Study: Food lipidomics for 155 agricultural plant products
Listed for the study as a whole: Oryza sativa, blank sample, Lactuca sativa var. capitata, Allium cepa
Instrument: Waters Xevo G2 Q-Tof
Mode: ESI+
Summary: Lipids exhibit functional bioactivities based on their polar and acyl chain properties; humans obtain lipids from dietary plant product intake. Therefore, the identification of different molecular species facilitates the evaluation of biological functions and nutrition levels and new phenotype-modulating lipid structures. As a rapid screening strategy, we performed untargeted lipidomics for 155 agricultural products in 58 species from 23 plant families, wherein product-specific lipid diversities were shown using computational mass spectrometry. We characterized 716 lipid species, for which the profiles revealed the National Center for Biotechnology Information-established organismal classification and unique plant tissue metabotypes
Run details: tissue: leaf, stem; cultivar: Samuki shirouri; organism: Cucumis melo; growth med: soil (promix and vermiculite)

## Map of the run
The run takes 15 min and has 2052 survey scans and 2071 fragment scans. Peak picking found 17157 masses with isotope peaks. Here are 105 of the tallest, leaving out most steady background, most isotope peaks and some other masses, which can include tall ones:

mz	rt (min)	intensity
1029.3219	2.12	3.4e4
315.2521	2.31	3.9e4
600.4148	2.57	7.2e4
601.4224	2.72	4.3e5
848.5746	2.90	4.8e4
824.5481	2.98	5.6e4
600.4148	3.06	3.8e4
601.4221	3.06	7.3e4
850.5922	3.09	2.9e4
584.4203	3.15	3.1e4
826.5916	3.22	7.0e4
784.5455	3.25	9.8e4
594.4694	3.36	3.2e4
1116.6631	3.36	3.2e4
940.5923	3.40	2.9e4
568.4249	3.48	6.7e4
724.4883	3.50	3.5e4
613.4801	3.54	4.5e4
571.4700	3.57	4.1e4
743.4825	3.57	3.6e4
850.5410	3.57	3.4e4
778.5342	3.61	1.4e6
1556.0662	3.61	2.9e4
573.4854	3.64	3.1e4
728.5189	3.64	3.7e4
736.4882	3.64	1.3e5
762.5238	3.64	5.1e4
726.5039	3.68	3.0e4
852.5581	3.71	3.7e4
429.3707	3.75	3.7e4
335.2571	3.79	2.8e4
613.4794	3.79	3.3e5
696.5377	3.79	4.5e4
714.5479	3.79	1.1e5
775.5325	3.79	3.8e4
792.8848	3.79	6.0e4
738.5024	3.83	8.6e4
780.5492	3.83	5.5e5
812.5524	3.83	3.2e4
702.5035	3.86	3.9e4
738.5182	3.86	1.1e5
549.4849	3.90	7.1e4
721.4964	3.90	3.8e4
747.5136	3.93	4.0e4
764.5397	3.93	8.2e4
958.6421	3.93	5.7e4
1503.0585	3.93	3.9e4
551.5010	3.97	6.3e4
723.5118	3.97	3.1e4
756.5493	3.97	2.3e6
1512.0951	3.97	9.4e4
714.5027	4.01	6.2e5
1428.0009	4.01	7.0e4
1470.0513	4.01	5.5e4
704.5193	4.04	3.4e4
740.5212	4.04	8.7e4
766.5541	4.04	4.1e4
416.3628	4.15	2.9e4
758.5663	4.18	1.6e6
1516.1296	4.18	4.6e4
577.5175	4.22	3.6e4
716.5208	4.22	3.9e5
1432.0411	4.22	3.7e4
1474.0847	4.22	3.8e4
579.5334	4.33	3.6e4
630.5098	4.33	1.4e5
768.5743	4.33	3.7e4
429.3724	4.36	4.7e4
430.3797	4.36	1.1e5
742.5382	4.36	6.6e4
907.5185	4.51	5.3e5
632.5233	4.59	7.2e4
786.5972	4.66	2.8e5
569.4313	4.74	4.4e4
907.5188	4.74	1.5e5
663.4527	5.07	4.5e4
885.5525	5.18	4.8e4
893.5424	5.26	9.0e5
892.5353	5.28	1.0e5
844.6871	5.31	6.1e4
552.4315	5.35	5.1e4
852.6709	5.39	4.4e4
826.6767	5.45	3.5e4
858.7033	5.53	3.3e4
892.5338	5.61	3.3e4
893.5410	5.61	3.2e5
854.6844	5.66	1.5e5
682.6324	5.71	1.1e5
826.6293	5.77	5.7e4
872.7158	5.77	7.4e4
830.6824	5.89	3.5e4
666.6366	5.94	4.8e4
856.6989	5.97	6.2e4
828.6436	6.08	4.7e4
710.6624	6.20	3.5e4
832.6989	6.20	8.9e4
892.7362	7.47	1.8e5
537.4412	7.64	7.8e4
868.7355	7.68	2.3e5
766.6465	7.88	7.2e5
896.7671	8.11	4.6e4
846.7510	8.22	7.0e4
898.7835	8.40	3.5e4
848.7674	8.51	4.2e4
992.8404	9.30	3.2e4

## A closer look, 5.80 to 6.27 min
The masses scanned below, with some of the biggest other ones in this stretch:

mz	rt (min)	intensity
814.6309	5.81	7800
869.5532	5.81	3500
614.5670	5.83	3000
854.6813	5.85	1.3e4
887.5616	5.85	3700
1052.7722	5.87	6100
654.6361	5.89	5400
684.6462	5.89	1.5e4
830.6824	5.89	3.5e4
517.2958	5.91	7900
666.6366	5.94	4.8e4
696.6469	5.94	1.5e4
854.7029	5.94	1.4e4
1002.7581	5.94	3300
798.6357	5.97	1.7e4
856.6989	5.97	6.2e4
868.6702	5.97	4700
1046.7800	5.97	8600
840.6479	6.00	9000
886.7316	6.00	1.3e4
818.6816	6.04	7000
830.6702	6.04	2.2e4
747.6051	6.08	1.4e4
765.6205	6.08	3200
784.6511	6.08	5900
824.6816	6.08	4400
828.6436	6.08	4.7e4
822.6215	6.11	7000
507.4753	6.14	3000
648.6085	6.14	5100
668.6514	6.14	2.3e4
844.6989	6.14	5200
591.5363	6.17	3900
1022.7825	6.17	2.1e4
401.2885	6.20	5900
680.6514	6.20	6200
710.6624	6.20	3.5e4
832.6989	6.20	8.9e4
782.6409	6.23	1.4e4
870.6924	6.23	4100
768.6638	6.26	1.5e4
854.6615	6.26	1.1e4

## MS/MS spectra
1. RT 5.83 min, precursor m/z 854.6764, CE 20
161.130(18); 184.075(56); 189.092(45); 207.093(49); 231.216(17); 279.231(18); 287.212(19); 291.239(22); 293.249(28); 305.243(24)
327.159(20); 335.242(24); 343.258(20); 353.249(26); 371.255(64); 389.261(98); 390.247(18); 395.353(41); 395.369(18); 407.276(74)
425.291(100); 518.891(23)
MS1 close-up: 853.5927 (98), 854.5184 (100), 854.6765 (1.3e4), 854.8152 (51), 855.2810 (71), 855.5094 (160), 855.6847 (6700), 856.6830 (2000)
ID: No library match. Formula: undetermined.

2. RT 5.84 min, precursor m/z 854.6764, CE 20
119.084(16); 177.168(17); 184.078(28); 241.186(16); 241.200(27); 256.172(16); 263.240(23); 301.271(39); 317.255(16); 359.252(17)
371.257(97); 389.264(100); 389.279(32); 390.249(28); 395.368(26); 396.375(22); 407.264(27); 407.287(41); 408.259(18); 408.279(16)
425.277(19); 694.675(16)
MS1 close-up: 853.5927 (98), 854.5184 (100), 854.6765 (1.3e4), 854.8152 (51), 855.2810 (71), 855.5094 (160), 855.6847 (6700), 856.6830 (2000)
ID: Composition C53H92NO7+; not identified further. Confidence 0.92. Class: Steroids and steroid derivatives. A better scan would help confirm this.
Peak assignments: 408.279: C23H38NO5+; 395.368: C29H47+; 390.249: C19H36NO7+; 389.264: C24H37O4+; 371.257: C24H35O3+; 301.271: C18H37O3+; 256.172: C17H22NO+

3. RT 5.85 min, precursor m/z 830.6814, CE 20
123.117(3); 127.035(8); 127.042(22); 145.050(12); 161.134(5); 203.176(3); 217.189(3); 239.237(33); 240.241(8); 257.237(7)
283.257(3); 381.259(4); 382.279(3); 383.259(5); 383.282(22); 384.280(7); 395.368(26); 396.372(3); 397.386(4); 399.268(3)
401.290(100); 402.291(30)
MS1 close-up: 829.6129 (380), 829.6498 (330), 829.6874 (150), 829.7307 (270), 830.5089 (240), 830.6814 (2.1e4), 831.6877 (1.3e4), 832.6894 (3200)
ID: Composition C51H92NO7+; not identified further. Confidence 0.99. Class: Steroids and steroid derivatives.
Peak assignments: 401.290: C22H41O6+; 397.386: C29H49+; 395.368: C29H47+; 383.259: C25H35O3+; 239.237: C16H31O+; 161.134: C12H17+; 145.050: C6H9O4+

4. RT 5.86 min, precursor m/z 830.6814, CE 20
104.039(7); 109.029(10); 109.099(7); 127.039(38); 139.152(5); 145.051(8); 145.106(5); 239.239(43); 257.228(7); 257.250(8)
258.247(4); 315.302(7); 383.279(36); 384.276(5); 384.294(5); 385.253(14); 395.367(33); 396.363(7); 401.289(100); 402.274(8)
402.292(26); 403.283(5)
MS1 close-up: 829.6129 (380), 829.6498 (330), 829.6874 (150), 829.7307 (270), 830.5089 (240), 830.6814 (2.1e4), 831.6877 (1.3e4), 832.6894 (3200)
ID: Ion C51H92NO7+, likely [M+NH4]+ of C51H88O7; structure open. Confidence 0.95. Class: Steroids and steroid derivatives.
Peak assignments: 403.283: C25H39O4+; 401.289: C22H41O6+; 396.363: C28H46N+; 395.367: C29H47+; 385.253: C28H33O+; 384.294: C25H38NO2+; 384.276: C21H38NO5+; 383.279: C22H39O5+; 315.302: C23H39+; 257.250: C16H33O2+; 257.228: C19H29+; 239.239: C16H31O+; 127.039: C6H7O3+; 109.029: C6H5O2+

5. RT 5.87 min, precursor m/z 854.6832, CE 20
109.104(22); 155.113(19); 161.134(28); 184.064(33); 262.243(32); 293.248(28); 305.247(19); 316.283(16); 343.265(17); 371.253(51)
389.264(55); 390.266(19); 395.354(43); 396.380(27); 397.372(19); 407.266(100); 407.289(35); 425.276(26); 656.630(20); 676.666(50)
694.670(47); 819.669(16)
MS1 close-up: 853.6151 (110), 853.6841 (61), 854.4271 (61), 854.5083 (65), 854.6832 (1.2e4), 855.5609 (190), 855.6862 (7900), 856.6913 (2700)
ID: Best ion formula, uncertain: C53H92NO7+. Confidence 0.84. Class: Steroids and steroid derivatives. A better scan would help confirm this.
Peak assignments: 676.666: C44H86NO3+; 656.630: C44H82NO2+; 396.380: C25H50NO2+; 395.354: C25H47O3+; 389.264: C24H37O4+; 343.265: C23H35O2+; 316.283: C18H38NO3+; 305.247: C20H33O2+; 293.248: C19H33O2+; 161.134: C12H17+

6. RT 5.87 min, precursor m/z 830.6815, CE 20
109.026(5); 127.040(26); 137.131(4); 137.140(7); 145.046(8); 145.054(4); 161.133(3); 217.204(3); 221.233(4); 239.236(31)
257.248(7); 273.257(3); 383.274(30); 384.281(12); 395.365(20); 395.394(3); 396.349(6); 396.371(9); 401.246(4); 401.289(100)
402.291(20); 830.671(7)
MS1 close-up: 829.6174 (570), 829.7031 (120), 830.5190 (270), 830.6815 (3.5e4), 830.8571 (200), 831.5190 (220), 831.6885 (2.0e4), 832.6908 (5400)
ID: Ion C51H92NO7+, likely [M+NH4]+ of C51H88O7; structure open. Confidence 0.96. Class: Steroids and steroid derivatives.
Peak assignments: 401.289: C22H41O6+; 396.349: C24H46NO3+; 395.365: C29H47+; 383.274: C29H35+; 257.248: C16H33O2+; 239.236: C16H31O+; 127.040: C6H7O3+

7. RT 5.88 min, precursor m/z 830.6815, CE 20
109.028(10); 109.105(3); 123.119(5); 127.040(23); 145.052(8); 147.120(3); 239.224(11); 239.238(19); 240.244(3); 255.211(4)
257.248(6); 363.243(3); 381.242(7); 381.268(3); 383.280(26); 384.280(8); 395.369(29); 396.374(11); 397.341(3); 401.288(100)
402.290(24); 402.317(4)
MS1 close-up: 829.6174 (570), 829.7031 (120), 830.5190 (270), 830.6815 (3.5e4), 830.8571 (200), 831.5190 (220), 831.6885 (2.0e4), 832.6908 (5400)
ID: Ion C51H92NO7+, likely [M+NH4]+ of C51H88O7; structure open. Confidence 0.97. Class: Steroids and steroid derivatives.
Peak assignments: 395.369: C29H47+; 383.280: C22H39O5+; 381.242: C25H33O3+; 257.248: C16H33O2+; 255.211: C19H27+; 239.238: C16H31O+; 127.040: C6H7O3+; 109.028: C6H5O2+

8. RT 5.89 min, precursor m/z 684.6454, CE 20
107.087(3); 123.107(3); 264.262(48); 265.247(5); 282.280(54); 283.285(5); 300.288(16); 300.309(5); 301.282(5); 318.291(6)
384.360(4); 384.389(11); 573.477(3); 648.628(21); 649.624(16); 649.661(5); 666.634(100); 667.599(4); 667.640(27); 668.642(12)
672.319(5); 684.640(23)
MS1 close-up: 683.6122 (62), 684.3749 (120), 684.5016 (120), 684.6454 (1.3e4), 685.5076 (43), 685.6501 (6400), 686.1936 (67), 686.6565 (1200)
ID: Tentatively the lipid Cer 42:0;O4 (C42H85NO5, [M+H]+). Confidence 0.51.
Peak assignments: 666.634: C42H84NO4+; 648.628: C42H82NO3+; 300.288: C18H38NO2+; 282.280: C18H36NO+

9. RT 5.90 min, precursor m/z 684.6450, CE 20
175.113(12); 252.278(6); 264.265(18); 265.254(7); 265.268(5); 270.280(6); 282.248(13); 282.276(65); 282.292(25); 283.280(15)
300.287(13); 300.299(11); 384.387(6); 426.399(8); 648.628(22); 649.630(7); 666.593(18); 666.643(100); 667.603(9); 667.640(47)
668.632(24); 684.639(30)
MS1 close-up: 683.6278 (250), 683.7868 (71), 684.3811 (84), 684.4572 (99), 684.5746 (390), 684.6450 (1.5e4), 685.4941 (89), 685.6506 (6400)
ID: Ion C42H86NO5+, likely [M+H]+ of C42H85NO5; structure open. Confidence 0.94. Class: Sphingolipids.
Peak assignments: 666.643: C42H84NO4+; 648.628: C42H82NO3+; 426.399: C26H52NO3+; 384.387: C24H50NO2+; 300.287: C18H38NO2+; 282.276: C18H36NO+; 270.280: C17H36NO+; 265.254: C18H33O+; 175.113: C12H15O+

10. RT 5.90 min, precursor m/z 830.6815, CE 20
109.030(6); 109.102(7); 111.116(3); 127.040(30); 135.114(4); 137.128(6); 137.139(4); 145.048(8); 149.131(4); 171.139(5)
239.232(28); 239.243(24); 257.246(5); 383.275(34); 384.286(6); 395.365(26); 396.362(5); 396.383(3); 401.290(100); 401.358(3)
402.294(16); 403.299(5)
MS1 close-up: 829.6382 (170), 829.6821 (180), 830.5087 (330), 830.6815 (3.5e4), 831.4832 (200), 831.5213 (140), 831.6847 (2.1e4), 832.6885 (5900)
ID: Ion C51H92NO7+, likely [M+NH4]+ of C51H88O7; structure open. Confidence 0.95. Class: Steroids and steroid derivatives.
Peak assignments: 401.290: C22H41O6+; 396.362: C28H46N+; 395.365: C29H47+; 257.246: C16H33O2+; 171.139: C10H19O2+; 149.131: C11H17+; 145.048: C6H9O4+; 127.040: C6H7O3+; 109.102: C8H13+

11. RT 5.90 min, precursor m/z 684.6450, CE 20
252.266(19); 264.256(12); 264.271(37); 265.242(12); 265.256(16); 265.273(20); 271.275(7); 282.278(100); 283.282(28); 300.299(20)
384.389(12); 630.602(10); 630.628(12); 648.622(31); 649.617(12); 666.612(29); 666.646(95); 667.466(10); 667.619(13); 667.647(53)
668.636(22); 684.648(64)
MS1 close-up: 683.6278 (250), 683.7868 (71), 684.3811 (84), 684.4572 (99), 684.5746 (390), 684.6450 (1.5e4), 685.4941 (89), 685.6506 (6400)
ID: Ion C42H86NO5+, likely [M+H]+ of C42H85NO5; structure open. Confidence 0.93. Class: Sphingolipids.
Peak assignments: 684.648: C42H86NO5+ (precursor); 667.619: C42H83O5+; 666.646: C42H84NO4+; 649.617: C42H81O4+; 648.622: C42H82NO3+; 630.602: C38H80NO5+; 282.278: C18H36NO+; 264.271: C18H34N+; 252.266: C17H34N+

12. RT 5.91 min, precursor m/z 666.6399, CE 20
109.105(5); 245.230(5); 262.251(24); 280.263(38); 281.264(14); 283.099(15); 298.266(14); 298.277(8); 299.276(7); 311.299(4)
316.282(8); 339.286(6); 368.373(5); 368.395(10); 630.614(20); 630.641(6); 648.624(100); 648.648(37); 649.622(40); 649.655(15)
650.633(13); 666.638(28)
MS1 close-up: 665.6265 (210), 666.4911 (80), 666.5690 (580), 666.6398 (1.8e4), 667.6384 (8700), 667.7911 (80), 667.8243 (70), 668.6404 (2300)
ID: Tentatively the lipid Cer 42:1;O3 (C42H83NO4, [M+H]+). Confidence 0.50.
Peak assignments: 666.638: C42H84NO4+ (precursor); 648.624: C42H82NO3+; 630.614: C42H80NO2+; 339.286: C21H39O3+; 316.282: C18H38NO3+; 299.276: C22H35+; 298.277: C18H36NO2+; 280.263: C18H34NO+; 262.251: C18H32N+

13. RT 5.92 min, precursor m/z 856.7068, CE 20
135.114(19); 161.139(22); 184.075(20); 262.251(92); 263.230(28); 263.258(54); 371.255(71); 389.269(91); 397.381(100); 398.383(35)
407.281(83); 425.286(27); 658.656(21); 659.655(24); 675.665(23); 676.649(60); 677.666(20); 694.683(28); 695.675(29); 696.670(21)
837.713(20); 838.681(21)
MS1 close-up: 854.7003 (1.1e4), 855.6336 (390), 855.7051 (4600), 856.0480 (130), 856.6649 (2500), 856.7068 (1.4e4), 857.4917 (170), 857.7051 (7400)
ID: Composition C53H94NO7+; not identified further. Confidence 0.98. Class: Steroids and steroid derivatives. A better scan would help confirm this.
Peak assignments: 696.670: C47H86NO2+; 695.675: C48H87O2+; 694.683: C48H88NO+; 675.665: C45H87O3+; 659.655: C48H83+; 658.656: C44H84NO2+; 407.281: C24H39O5+; 397.381: C29H49+; 389.269: C24H37O4+; 371.255: C24H35O3+; 262.251: C18H32N+; 184.075: C12H10NO+

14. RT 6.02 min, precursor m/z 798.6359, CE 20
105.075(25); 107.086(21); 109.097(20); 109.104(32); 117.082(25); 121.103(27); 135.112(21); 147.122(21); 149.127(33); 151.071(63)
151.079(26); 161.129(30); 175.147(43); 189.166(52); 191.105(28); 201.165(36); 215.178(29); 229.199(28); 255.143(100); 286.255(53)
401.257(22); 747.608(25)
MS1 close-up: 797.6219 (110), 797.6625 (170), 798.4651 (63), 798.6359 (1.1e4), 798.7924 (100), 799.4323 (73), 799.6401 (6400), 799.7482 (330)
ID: Best ion formula, uncertain: C46H88NO9+. A better scan would help confirm this.

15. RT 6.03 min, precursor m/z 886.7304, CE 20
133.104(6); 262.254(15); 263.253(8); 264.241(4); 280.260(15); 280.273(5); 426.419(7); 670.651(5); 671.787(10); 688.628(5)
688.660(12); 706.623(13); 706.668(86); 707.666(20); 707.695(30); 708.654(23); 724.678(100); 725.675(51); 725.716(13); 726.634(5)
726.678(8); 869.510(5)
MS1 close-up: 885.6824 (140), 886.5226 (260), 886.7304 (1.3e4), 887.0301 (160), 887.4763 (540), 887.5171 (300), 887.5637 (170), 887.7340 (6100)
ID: Likely the lipid HexCer 45:1;O4 (C51H99NO10, [M+H]+). Confidence 0.83.
Peak assignments: 725.716: C50H93O2+; 725.675: C49H89O3+; 724.678: C45H90NO5+; 708.654: C44H86NO5+; 707.695: C46H91O4+; 707.666: C49H87O2+; 706.668: C45H88NO4+; 706.623: C40H84NO8+; 688.660: C45H86NO3+; 262.254: C18H32N+

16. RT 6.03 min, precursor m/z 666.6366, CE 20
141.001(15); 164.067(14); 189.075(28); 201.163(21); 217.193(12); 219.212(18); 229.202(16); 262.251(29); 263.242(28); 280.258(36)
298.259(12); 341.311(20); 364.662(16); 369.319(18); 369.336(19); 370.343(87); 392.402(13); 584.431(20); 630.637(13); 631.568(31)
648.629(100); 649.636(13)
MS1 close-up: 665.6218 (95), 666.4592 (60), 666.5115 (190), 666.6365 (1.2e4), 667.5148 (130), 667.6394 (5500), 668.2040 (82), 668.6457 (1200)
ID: Best ion formula, uncertain: C42H84NO4+. Confidence 0.67.
Peak assignments: 648.629: C42H82NO3+; 369.336: C23H45O3+; 262.251: C18H32N+; 219.212: C16H27+; 217.193: C16H25+; 201.163: C15H21+

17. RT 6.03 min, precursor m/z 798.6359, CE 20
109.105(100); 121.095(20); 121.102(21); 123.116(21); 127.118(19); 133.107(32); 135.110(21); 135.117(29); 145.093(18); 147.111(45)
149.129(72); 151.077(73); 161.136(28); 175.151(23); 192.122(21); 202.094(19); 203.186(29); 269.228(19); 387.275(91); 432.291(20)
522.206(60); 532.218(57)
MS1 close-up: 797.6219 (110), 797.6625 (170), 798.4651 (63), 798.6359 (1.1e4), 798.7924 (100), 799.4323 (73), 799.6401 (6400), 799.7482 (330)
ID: Best ion formula, uncertain: C46H88NO9+. A better scan would help confirm this.

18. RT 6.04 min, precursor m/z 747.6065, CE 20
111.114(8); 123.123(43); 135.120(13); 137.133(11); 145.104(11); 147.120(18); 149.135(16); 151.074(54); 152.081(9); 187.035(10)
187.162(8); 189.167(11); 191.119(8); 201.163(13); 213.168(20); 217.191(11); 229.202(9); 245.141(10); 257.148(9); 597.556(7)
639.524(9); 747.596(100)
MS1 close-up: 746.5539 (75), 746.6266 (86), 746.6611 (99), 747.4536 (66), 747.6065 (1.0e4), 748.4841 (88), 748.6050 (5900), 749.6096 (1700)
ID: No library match. Formula: undetermined.

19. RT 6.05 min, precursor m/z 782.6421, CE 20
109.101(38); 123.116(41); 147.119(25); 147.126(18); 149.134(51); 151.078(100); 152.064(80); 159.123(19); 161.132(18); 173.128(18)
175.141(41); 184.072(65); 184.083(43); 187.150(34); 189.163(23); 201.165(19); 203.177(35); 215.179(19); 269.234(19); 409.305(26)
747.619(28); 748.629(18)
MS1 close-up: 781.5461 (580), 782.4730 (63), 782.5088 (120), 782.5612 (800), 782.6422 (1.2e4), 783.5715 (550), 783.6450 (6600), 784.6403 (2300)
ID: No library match. Formula: undetermined. By mass alone: 149.134 C11H17+.

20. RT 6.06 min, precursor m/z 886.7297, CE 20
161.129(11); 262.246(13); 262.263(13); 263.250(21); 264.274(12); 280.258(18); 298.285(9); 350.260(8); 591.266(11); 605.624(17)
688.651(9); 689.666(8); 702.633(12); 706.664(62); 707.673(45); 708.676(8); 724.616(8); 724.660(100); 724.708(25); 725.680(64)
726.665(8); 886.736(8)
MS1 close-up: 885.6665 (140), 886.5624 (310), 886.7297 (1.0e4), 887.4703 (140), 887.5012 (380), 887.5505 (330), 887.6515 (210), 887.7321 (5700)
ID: Likely the lipid HexCer 45:1;O4 (C51H99NO10, [M+H]+). A better scan would help confirm this. Confidence 0.71.
Peak assignments: 886.736: C51H100NO10+ (precursor); 725.680: C49H89O3+; 724.660: C48H86NO3+; 724.616: C43H82NO7+; 707.673: C49H87O2+; 605.624: C41H81O2+

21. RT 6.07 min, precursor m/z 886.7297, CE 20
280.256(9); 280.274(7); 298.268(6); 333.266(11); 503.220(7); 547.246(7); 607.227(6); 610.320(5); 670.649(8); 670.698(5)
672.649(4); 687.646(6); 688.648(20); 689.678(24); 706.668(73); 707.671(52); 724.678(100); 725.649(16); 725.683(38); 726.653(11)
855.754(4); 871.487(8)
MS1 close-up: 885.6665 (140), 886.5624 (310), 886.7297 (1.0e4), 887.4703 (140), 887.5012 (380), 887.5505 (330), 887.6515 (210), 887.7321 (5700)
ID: Likely the lipid HexCer 45:1;O4 (C51H99NO10, [M+H]+). Confidence 0.76.
Peak assignments: 725.649: C48H85O4+; 724.678: C45H90NO5+; 707.671: C49H87O2+; 706.668: C45H88NO4+; 689.678: C46H89O3+; 688.648: C41H86NO6+; 687.646: C42H87O6+; 672.649: C41H86NO5+

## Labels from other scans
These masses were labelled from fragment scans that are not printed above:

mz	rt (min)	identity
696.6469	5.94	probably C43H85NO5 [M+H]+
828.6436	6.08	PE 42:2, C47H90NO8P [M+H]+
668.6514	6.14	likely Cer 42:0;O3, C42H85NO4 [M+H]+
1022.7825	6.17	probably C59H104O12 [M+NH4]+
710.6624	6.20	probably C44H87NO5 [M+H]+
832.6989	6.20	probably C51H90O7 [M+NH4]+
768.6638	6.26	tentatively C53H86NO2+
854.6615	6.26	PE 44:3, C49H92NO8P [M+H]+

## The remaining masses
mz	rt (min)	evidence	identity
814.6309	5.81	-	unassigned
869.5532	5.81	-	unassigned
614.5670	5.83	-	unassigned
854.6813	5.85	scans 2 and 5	probably C53H92NO7+
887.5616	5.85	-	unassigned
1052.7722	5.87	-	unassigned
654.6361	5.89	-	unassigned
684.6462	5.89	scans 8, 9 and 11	tentatively Cer 42:0;O4, C42H85NO5 [M+H]+
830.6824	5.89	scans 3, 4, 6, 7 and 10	probably C51H88O7 [M+NH4]+
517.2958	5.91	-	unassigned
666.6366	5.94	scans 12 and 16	tentatively Cer 42:1;O3, C42H83NO4 [M+H]+
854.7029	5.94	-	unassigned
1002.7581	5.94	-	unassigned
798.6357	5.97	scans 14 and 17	tentatively C46H88NO9+
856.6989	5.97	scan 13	probably C53H94NO7+
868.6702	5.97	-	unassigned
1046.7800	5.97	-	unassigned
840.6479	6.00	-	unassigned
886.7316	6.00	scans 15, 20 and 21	likely HexCer 45:1;O4, C51H99NO10 [M+H]+
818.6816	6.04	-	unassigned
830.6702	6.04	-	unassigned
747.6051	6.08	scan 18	unassigned
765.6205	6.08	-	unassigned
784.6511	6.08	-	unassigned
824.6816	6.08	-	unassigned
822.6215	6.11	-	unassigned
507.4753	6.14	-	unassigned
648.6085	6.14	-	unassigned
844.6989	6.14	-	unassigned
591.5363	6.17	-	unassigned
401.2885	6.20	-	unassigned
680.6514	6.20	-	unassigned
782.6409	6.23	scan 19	unassigned
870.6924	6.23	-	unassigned